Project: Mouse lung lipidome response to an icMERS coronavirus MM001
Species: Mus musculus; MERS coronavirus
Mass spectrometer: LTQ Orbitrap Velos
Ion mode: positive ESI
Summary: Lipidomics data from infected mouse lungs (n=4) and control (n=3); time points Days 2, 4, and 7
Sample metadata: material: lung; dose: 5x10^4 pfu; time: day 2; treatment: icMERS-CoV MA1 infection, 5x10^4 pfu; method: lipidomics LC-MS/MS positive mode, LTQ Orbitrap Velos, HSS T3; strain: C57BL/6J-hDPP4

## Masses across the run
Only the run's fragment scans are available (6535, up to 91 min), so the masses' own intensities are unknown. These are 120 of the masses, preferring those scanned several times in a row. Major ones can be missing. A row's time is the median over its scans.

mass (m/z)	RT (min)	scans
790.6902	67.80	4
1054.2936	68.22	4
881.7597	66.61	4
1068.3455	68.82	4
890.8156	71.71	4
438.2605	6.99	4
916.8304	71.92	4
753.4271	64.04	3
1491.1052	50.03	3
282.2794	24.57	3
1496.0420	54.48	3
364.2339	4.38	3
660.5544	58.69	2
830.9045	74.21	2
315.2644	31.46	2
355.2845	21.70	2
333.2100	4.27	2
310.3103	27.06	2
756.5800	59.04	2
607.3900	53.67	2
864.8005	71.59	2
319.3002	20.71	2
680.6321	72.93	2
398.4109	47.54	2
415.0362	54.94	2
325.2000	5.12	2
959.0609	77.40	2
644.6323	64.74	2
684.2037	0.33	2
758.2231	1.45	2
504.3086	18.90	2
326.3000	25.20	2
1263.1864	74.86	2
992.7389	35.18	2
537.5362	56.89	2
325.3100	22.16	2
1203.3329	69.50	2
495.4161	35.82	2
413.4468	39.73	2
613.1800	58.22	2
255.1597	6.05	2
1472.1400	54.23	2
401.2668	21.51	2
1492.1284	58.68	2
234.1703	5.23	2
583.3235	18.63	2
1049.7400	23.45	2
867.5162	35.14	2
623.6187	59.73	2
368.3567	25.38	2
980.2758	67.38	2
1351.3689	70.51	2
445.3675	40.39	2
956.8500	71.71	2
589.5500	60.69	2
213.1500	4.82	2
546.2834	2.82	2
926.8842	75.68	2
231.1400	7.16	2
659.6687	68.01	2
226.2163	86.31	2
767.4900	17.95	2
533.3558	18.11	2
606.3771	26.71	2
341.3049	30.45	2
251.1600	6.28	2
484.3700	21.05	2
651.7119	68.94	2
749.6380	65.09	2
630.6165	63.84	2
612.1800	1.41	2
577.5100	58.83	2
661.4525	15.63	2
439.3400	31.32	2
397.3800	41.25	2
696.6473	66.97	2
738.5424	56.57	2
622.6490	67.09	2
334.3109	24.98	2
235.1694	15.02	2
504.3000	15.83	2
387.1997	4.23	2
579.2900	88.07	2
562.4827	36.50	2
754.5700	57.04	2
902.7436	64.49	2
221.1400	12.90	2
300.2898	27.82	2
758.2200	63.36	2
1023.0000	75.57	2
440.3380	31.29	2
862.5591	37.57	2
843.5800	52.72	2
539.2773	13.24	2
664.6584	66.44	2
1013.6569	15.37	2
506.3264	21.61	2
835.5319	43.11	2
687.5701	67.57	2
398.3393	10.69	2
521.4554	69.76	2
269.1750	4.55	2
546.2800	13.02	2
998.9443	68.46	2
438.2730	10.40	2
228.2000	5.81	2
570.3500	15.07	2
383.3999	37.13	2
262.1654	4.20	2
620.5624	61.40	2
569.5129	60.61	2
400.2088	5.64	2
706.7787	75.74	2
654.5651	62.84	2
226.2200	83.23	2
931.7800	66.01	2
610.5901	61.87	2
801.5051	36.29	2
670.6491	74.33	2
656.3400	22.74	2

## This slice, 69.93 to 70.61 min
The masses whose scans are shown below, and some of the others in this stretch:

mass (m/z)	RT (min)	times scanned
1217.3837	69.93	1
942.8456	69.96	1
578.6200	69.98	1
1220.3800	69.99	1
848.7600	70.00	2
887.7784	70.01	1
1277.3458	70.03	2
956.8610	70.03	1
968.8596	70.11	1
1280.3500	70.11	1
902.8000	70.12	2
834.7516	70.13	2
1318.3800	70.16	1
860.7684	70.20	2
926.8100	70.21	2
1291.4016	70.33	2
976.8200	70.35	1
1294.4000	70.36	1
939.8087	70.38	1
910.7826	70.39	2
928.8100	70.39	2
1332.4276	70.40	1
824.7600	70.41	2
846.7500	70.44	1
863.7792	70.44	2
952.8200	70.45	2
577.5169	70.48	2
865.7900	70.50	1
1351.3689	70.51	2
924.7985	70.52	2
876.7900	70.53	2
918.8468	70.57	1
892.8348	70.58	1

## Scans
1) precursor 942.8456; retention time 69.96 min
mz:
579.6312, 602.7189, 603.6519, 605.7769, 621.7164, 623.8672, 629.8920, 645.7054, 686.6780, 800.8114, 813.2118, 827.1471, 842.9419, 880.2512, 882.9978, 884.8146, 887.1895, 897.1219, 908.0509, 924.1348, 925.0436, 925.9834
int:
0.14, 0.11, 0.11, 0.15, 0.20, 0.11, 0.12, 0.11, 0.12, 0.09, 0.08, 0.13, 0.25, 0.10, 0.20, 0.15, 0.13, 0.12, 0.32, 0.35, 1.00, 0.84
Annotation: Best ion formula, uncertain: C60H112NO6+. Some main peaks are unassigned, so the spectrum may be mixed.

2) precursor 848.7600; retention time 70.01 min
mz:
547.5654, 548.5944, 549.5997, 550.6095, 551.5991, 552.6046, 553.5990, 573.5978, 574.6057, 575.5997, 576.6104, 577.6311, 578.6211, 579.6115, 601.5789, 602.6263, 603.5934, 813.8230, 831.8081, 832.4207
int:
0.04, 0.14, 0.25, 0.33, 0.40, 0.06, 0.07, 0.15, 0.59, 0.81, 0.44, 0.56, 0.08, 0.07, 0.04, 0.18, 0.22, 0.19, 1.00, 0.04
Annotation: Best ion formula, uncertain: C53H100NO6+. What was isolated is the M+2 isotope of that ion.

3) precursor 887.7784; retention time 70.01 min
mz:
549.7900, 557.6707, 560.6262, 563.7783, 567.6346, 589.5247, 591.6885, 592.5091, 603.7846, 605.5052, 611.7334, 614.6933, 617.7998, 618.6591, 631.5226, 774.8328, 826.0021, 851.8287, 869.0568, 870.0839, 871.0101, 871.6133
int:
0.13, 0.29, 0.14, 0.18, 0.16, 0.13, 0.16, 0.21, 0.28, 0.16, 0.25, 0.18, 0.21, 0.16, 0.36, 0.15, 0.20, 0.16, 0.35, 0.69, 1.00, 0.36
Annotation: Best ion formula, uncertain: C55H103N2O6+. This ion alone may not settle the call.

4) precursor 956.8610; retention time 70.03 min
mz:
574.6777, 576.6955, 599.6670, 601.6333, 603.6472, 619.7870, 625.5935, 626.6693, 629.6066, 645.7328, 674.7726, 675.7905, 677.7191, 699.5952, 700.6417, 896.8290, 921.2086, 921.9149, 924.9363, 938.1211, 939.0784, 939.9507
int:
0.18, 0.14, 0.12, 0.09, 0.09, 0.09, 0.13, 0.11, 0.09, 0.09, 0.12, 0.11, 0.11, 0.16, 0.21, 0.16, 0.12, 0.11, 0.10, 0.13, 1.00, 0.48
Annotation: Best ion formula, uncertain: C61H114NO6+.

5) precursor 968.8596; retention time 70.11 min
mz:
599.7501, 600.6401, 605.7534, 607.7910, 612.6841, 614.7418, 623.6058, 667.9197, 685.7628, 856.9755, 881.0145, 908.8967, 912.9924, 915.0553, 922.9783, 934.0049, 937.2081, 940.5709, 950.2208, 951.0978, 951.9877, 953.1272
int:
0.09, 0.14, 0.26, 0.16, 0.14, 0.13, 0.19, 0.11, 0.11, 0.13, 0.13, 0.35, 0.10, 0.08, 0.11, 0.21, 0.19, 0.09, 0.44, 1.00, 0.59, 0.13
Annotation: Best ion formula, uncertain: C62H114NO6+.

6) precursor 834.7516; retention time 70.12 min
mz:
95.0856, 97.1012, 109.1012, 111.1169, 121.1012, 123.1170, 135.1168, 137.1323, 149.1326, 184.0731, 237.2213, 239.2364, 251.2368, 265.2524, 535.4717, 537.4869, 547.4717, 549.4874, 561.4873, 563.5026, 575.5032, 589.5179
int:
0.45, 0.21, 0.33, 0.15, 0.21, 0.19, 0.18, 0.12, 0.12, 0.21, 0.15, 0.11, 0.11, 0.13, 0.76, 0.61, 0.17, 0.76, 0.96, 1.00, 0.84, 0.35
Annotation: [M+NH4]+ of TG 49:2, C52H96O6 (rule-based lipid annotation). Sum composition; the individual chains are not resolved.
Peak formulas, by exact mass:
- 95.0856: C7H11+
- 97.1012: C7H13+
- 109.1012: C8H13+
- 111.1169: C8H15+
- 121.1012: C9H13+
- 123.1170: C9H15+
- 135.1168: C10H15+
- 137.1323: C10H17+
- 149.1326: C11H17+
- 237.2213: C16H29O+
- 239.2364: C16H31O+
- 251.2368: C17H31O+
- 265.2524: C18H33O+
- 535.4717: C34H63O4+
- 537.4869: C34H65O4+
- 547.4717: C35H63O4+
- 549.4874: C35H65O4+
- 561.4873: C36H65O4+
- 563.5026: C36H67O4+
- 575.5032: C37H67O4+
- 589.5179: C38H69O4+

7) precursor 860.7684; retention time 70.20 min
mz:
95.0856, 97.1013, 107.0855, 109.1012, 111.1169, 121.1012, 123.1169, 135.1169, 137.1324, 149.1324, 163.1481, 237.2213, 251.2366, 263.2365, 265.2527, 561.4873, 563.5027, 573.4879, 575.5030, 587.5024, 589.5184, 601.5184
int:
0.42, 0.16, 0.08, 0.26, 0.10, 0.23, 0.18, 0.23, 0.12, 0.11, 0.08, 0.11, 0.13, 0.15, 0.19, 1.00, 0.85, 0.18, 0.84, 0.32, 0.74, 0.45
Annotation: triacylglycerol; TG 51:3; C54H98O6; [M+NH4]+.
Peak formulas, by exact mass:
- 95.0856: C7H11+
- 97.1013: C7H13+
- 107.0855: C8H11+
- 109.1012: C8H13+
- 111.1169: C8H15+
- 121.1012: C9H13+
- 123.1169: C9H15+
- 135.1169: C10H15+
- 137.1324: C10H17+
- 149.1324: C11H17+
- 163.1481: C12H19+
- 237.2213: C16H29O+
- 251.2366: C17H31O+
- 263.2365: C18H31O+
- 265.2527: C18H33O+
- 561.4873: C36H65O4+
- 563.5027: C36H67O4+
- 573.4879: C37H65O4+
- 575.5030: C37H67O4+
- 587.5024: C38H67O4+
- 589.5184: C38H69O4+
- 601.5184: C39H69O4+

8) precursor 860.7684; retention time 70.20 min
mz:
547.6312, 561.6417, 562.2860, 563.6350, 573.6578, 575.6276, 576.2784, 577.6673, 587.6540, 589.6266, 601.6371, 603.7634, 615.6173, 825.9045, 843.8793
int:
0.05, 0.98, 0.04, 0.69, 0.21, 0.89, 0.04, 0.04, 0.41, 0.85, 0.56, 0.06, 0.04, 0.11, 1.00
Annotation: Best ion formula, uncertain: C54H102NO6+.

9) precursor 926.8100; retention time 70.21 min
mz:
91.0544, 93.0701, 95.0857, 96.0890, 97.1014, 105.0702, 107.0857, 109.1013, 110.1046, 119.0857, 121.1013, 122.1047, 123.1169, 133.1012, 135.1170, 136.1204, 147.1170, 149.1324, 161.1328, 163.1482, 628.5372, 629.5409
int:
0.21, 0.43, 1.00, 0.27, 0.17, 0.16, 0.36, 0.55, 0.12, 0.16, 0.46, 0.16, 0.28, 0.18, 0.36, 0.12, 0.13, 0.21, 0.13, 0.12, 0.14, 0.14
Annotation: Tentative: TG 56:5 (C59H104O6, [M+NH4]+). Sum composition; the individual chains are not resolved.
Peak formulas, by exact mass:
- 91.0544: C7H7+
- 93.0701: C7H9+
- 95.0857: C7H11+
- 97.1014: C7H13+
- 105.0702: C8H9+
- 107.0857: C8H11+
- 109.1013: C8H13+
- 119.0857: C9H11+
- 121.1013: C9H13+
- 123.1169: C9H15+
- 133.1012: C10H13+
- 135.1170: C10H15+
- 147.1170: C11H15+
- 149.1324: C11H17+
- 161.1328: C12H17+
- 163.1482: C12H19+

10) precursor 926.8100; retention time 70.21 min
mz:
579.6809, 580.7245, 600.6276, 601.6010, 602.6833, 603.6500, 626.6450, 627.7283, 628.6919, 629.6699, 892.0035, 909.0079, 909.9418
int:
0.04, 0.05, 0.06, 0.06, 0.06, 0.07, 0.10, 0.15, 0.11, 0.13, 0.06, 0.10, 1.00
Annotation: Best ion formula, uncertain: C59H106NO6+. What was isolated is the M+2 isotope of that ion.

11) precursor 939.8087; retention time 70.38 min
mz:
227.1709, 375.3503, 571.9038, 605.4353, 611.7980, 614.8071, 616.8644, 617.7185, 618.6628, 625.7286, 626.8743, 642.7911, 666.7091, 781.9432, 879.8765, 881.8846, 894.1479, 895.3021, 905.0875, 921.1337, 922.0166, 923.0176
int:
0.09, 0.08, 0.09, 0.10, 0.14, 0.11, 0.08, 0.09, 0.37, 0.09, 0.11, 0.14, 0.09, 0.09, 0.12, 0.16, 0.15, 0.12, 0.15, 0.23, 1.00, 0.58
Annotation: Best ion formula, uncertain: C59H107N2O6+. This ion alone may not settle the call.

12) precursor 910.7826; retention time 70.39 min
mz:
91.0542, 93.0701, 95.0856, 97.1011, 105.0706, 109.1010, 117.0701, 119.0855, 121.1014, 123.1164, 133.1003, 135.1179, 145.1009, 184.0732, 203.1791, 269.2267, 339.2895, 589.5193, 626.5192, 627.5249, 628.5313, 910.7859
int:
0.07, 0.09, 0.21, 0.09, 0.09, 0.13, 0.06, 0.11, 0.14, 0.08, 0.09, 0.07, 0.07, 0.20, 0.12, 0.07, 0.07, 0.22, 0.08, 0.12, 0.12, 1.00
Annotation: Formula only (level 4): ion C58H104NO6+; adduct uncertain.
Peak formulas, by exact mass:
- 91.0542: C7H7+
- 93.0701: C7H9+
- 95.0856: C7H11+
- 97.1011: C7H13+
- 105.0706: C8H9+
- 109.1010: C8H13+
- 117.0701: C9H9+
- 119.0855: C9H11+
- 121.1014: C9H13+
- 123.1164: C9H15+
- 133.1003: C10H13+
- 135.1179: C10H15+
- 145.1009: C11H13+
- 203.1791: C15H23+
- 269.2267: C20H29+
- 339.2895: C21H39O3+
- 589.5193: C38H69O4+
- 626.5192: C40H68NO4+
- 628.5313: C40H70NO4+
- 910.7859: C58H104NO6+ (precursor)

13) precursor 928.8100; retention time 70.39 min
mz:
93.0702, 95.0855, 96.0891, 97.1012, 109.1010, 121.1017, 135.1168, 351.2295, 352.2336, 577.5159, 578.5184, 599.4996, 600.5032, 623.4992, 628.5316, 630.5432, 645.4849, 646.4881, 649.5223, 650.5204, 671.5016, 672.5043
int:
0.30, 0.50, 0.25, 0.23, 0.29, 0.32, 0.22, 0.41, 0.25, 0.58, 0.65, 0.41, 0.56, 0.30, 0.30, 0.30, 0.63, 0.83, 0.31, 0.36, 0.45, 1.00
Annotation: By mass alone: 135.1168 C10H15+, 121.1017 C9H13+, 109.1010 C8H13+, 97.1012 C7H13+, 95.0855 C7H11+, 93.0702 C7H9+.

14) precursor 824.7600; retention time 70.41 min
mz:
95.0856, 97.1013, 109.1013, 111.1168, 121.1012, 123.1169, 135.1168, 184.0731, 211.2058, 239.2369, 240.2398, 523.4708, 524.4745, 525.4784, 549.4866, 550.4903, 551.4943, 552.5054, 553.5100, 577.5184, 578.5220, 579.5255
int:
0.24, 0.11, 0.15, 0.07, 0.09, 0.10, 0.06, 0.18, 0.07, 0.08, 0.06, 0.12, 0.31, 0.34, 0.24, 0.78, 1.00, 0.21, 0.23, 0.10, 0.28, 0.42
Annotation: By mass alone: 135.1168 C10H15+, 123.1169 C9H15+, 121.1012 C9H13+, 111.1168 C8H15+, 109.1013 C8H13+, 97.1013 C7H13+, 95.0856 C7H11+.

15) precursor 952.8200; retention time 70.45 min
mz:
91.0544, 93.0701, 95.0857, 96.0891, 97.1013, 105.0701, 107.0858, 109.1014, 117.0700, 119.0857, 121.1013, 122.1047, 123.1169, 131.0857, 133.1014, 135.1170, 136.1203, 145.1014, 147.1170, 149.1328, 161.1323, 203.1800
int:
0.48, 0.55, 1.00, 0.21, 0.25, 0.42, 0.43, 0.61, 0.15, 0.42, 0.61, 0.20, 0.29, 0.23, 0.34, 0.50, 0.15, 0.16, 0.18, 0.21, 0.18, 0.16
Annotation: By mass alone: 161.1323 C12H17+, 149.1328 C11H17+, 147.1170 C11H15+, 145.1014 C11H13+, 135.1170 C10H15+, 133.1014 C10H13+, 131.0857 C10H11+, 123.1169 C9H15+, 121.1013 C9H13+, 119.0857 C9H11+, 117.0700 C9H9+, 109.1014 C8H13+, 107.0858 C8H11+, 105.0701 C8H9+, 97.1013 C7H13+, 95.0857 C7H11+, 93.0701 C7H9+, 91.0544 C7H7+. Often a marker: 91.0544 (benzyl or tropylium); isomers are possible.

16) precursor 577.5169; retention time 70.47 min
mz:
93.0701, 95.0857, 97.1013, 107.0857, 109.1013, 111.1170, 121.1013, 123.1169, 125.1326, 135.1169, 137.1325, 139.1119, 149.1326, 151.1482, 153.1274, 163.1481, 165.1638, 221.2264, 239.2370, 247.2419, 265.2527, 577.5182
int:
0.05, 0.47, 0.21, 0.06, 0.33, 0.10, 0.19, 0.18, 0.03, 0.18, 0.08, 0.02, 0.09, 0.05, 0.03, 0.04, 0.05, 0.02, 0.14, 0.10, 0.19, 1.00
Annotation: Ion formula C37H69O4+; adduct and structure open. Class: Glycerolipids.
Peak formulas, by exact mass:
- 93.0701: C7H9+
- 95.0857: C7H11+
- 97.1013: C7H13+
- 107.0857: C8H11+
- 109.1013: C8H13+
- 111.1170: C8H15+
- 121.1013: C9H13+
- 123.1169: C9H15+
- 125.1326: C9H17+
- 135.1169: C10H15+
- 137.1325: C10H17+
- 149.1326: C11H17+
- 151.1482: C11H19+
- 153.1274: C10H17O+
- 163.1481: C12H19+
- 165.1638: C12H21+
- 221.2264: C16H29+
- 239.2370: C16H31O+
- 247.2419: C18H31+
- 265.2527: C18H33O+
- 577.5182: C37H69O4+ (precursor)

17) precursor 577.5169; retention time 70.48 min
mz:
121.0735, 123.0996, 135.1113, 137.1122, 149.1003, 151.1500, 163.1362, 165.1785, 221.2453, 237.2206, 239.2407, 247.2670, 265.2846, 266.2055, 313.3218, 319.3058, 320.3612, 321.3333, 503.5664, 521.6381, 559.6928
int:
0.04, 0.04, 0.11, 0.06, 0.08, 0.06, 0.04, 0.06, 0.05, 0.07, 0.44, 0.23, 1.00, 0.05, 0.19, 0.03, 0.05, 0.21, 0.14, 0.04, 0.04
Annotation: Ion formula C37H69O4+; adduct and structure open. This scan alone may not settle the call.

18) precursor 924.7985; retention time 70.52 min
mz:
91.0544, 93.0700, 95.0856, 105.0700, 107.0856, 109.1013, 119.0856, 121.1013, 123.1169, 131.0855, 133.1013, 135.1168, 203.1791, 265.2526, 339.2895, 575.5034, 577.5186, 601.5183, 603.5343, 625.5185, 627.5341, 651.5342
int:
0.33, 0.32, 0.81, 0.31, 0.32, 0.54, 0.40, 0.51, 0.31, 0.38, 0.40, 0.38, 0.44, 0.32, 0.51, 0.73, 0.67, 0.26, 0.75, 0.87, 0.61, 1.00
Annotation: Level 3: TG 56:6 | C59H102O6 | [M+NH4]+.
Peak formulas, by exact mass:
- 91.0544: C7H7+
- 93.0700: C7H9+
- 95.0856: C7H11+
- 105.0700: C8H9+
- 107.0856: C8H11+
- 109.1013: C8H13+
- 119.0856: C9H11+
- 121.1013: C9H13+
- 123.1169: C9H15+
- 131.0855: C10H11+
- 133.1013: C10H13+
- 135.1168: C10H15+
- 203.1791: C15H23+
- 265.2526: C18H33O+
- 339.2895: C21H39O3+
- 575.5034: C37H67O4+
- 577.5186: C37H69O4+
- 601.5183: C39H69O4+
- 603.5343: C39H71O4+
- 625.5185: C41H69O4+
- 627.5341: C41H71O4+
- 651.5342: C43H71O4+

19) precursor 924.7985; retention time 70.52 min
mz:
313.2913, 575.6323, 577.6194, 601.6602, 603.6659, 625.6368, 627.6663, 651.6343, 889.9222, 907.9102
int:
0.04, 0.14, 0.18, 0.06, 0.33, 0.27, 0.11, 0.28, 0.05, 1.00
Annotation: Best ion formula, uncertain: C59H106NO6+.
Peak formulas, by exact mass:
- 601.6602: C43H85+
- 651.6343: C42H83O4+

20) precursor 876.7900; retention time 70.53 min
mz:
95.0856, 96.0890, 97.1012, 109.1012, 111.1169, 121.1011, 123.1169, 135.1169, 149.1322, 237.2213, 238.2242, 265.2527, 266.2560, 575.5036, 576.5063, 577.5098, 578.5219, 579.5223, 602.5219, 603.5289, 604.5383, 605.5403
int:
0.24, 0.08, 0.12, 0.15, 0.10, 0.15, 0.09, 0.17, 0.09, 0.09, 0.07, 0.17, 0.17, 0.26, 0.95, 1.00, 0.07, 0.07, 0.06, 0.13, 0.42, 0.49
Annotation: By mass alone: 135.1169 C10H15+, 123.1169 C9H15+, 121.1011 C9H13+, 111.1169 C8H15+, 109.1012 C8H13+, 97.1012 C7H13+, 95.0856 C7H11+.

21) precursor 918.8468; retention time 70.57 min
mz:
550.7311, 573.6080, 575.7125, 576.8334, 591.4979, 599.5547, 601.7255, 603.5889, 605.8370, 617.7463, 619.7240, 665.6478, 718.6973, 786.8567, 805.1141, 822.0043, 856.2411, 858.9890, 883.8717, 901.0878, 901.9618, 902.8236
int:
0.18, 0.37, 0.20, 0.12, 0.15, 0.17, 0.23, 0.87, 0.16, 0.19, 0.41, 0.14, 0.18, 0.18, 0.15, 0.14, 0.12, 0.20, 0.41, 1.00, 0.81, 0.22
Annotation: Best ion formula, uncertain: C58H112NO6+.

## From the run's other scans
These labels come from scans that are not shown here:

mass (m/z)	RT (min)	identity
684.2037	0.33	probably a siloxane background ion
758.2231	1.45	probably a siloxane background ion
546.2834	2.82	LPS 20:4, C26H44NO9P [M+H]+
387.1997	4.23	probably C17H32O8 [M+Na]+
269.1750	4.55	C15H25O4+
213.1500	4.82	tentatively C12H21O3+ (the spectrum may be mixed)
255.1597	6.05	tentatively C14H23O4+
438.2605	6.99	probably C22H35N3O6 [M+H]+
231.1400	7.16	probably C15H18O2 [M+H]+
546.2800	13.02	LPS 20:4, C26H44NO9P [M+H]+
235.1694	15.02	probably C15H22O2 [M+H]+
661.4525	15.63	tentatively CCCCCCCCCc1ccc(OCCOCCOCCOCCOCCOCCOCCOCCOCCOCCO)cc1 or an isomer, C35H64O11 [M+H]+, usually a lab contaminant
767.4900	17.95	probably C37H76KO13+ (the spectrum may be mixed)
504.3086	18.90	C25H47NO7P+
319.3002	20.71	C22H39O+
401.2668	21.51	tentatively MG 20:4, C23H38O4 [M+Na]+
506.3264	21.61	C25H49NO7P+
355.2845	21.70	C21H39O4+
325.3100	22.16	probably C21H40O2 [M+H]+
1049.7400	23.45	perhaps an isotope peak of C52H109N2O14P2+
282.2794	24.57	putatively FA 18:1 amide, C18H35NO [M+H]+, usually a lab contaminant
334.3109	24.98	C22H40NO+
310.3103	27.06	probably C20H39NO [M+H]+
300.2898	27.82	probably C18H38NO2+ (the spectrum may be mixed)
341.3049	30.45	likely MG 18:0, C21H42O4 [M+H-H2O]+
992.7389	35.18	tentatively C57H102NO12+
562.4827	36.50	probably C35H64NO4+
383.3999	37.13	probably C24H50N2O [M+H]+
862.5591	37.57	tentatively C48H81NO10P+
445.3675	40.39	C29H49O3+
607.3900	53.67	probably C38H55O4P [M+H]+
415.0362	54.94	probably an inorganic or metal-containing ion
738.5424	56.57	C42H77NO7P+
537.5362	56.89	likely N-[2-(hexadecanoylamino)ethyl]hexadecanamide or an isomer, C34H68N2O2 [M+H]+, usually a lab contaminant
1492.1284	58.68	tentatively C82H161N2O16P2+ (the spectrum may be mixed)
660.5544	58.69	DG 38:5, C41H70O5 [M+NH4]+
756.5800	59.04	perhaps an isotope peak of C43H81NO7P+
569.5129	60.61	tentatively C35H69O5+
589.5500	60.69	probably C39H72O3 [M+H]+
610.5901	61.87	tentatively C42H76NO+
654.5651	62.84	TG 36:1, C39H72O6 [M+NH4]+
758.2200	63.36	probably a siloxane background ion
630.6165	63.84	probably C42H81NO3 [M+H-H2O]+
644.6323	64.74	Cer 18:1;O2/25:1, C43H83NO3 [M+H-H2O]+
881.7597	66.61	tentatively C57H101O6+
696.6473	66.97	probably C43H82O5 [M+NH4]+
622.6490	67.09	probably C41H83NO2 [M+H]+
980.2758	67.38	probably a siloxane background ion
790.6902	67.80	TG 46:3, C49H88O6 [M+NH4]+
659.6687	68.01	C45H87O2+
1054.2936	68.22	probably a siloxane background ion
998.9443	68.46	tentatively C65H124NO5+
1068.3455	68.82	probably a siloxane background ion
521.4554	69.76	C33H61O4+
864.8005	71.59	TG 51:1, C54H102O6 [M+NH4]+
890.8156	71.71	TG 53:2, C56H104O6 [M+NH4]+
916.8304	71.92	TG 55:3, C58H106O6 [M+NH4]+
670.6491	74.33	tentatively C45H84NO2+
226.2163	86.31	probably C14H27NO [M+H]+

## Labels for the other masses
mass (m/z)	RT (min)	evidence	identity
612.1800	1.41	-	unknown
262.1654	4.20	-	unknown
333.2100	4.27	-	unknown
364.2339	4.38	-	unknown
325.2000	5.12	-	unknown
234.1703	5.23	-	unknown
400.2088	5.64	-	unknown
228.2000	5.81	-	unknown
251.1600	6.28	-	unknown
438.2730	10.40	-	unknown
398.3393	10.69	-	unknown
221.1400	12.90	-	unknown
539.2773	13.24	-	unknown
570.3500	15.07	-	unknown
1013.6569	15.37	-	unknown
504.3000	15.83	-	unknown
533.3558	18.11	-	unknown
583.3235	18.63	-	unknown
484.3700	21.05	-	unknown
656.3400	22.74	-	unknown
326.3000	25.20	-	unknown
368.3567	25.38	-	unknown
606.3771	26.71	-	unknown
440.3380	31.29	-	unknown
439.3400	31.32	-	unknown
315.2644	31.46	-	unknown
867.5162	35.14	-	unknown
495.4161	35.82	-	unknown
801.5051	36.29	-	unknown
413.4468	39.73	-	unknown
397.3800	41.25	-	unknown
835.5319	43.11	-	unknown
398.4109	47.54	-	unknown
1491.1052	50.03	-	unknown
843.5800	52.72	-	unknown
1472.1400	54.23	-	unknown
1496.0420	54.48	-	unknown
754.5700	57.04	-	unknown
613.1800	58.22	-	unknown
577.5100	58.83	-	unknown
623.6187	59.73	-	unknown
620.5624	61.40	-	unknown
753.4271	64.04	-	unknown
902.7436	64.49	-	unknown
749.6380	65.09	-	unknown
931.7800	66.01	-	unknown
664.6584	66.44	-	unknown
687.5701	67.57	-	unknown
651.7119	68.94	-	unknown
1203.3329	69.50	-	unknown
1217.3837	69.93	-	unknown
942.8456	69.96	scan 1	tentatively C60H112NO6+ (the spectrum may be mixed)
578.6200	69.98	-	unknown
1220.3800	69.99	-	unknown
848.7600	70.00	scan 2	perhaps an isotope peak of C53H100NO6+
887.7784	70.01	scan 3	tentatively C55H103N2O6+
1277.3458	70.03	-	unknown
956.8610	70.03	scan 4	tentatively C61H114NO6+
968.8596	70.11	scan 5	tentatively C62H114NO6+
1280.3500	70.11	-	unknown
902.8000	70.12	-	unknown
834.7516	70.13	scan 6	TG 49:2, C52H96O6 [M+NH4]+
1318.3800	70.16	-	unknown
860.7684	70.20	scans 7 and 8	TG 51:3, C54H98O6 [M+NH4]+
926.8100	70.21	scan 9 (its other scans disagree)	tentatively TG 56:5 or an isomer, C59H104O6 [M+NH4]+
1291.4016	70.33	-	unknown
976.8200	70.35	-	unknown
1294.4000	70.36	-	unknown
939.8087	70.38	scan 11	tentatively C59H107N2O6+
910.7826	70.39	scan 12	C58H104NO6+
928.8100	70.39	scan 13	unknown
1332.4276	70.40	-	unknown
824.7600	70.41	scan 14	unknown
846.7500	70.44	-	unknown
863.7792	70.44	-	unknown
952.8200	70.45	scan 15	unknown
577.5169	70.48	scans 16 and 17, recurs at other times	C37H69O4+ (perhaps background, or a peak's tail)
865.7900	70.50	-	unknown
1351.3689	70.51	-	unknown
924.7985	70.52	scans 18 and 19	TG 56:6, C59H102O6 [M+NH4]+
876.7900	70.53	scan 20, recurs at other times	unknown (perhaps background, or a peak's tail)
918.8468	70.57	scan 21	tentatively C58H112NO6+
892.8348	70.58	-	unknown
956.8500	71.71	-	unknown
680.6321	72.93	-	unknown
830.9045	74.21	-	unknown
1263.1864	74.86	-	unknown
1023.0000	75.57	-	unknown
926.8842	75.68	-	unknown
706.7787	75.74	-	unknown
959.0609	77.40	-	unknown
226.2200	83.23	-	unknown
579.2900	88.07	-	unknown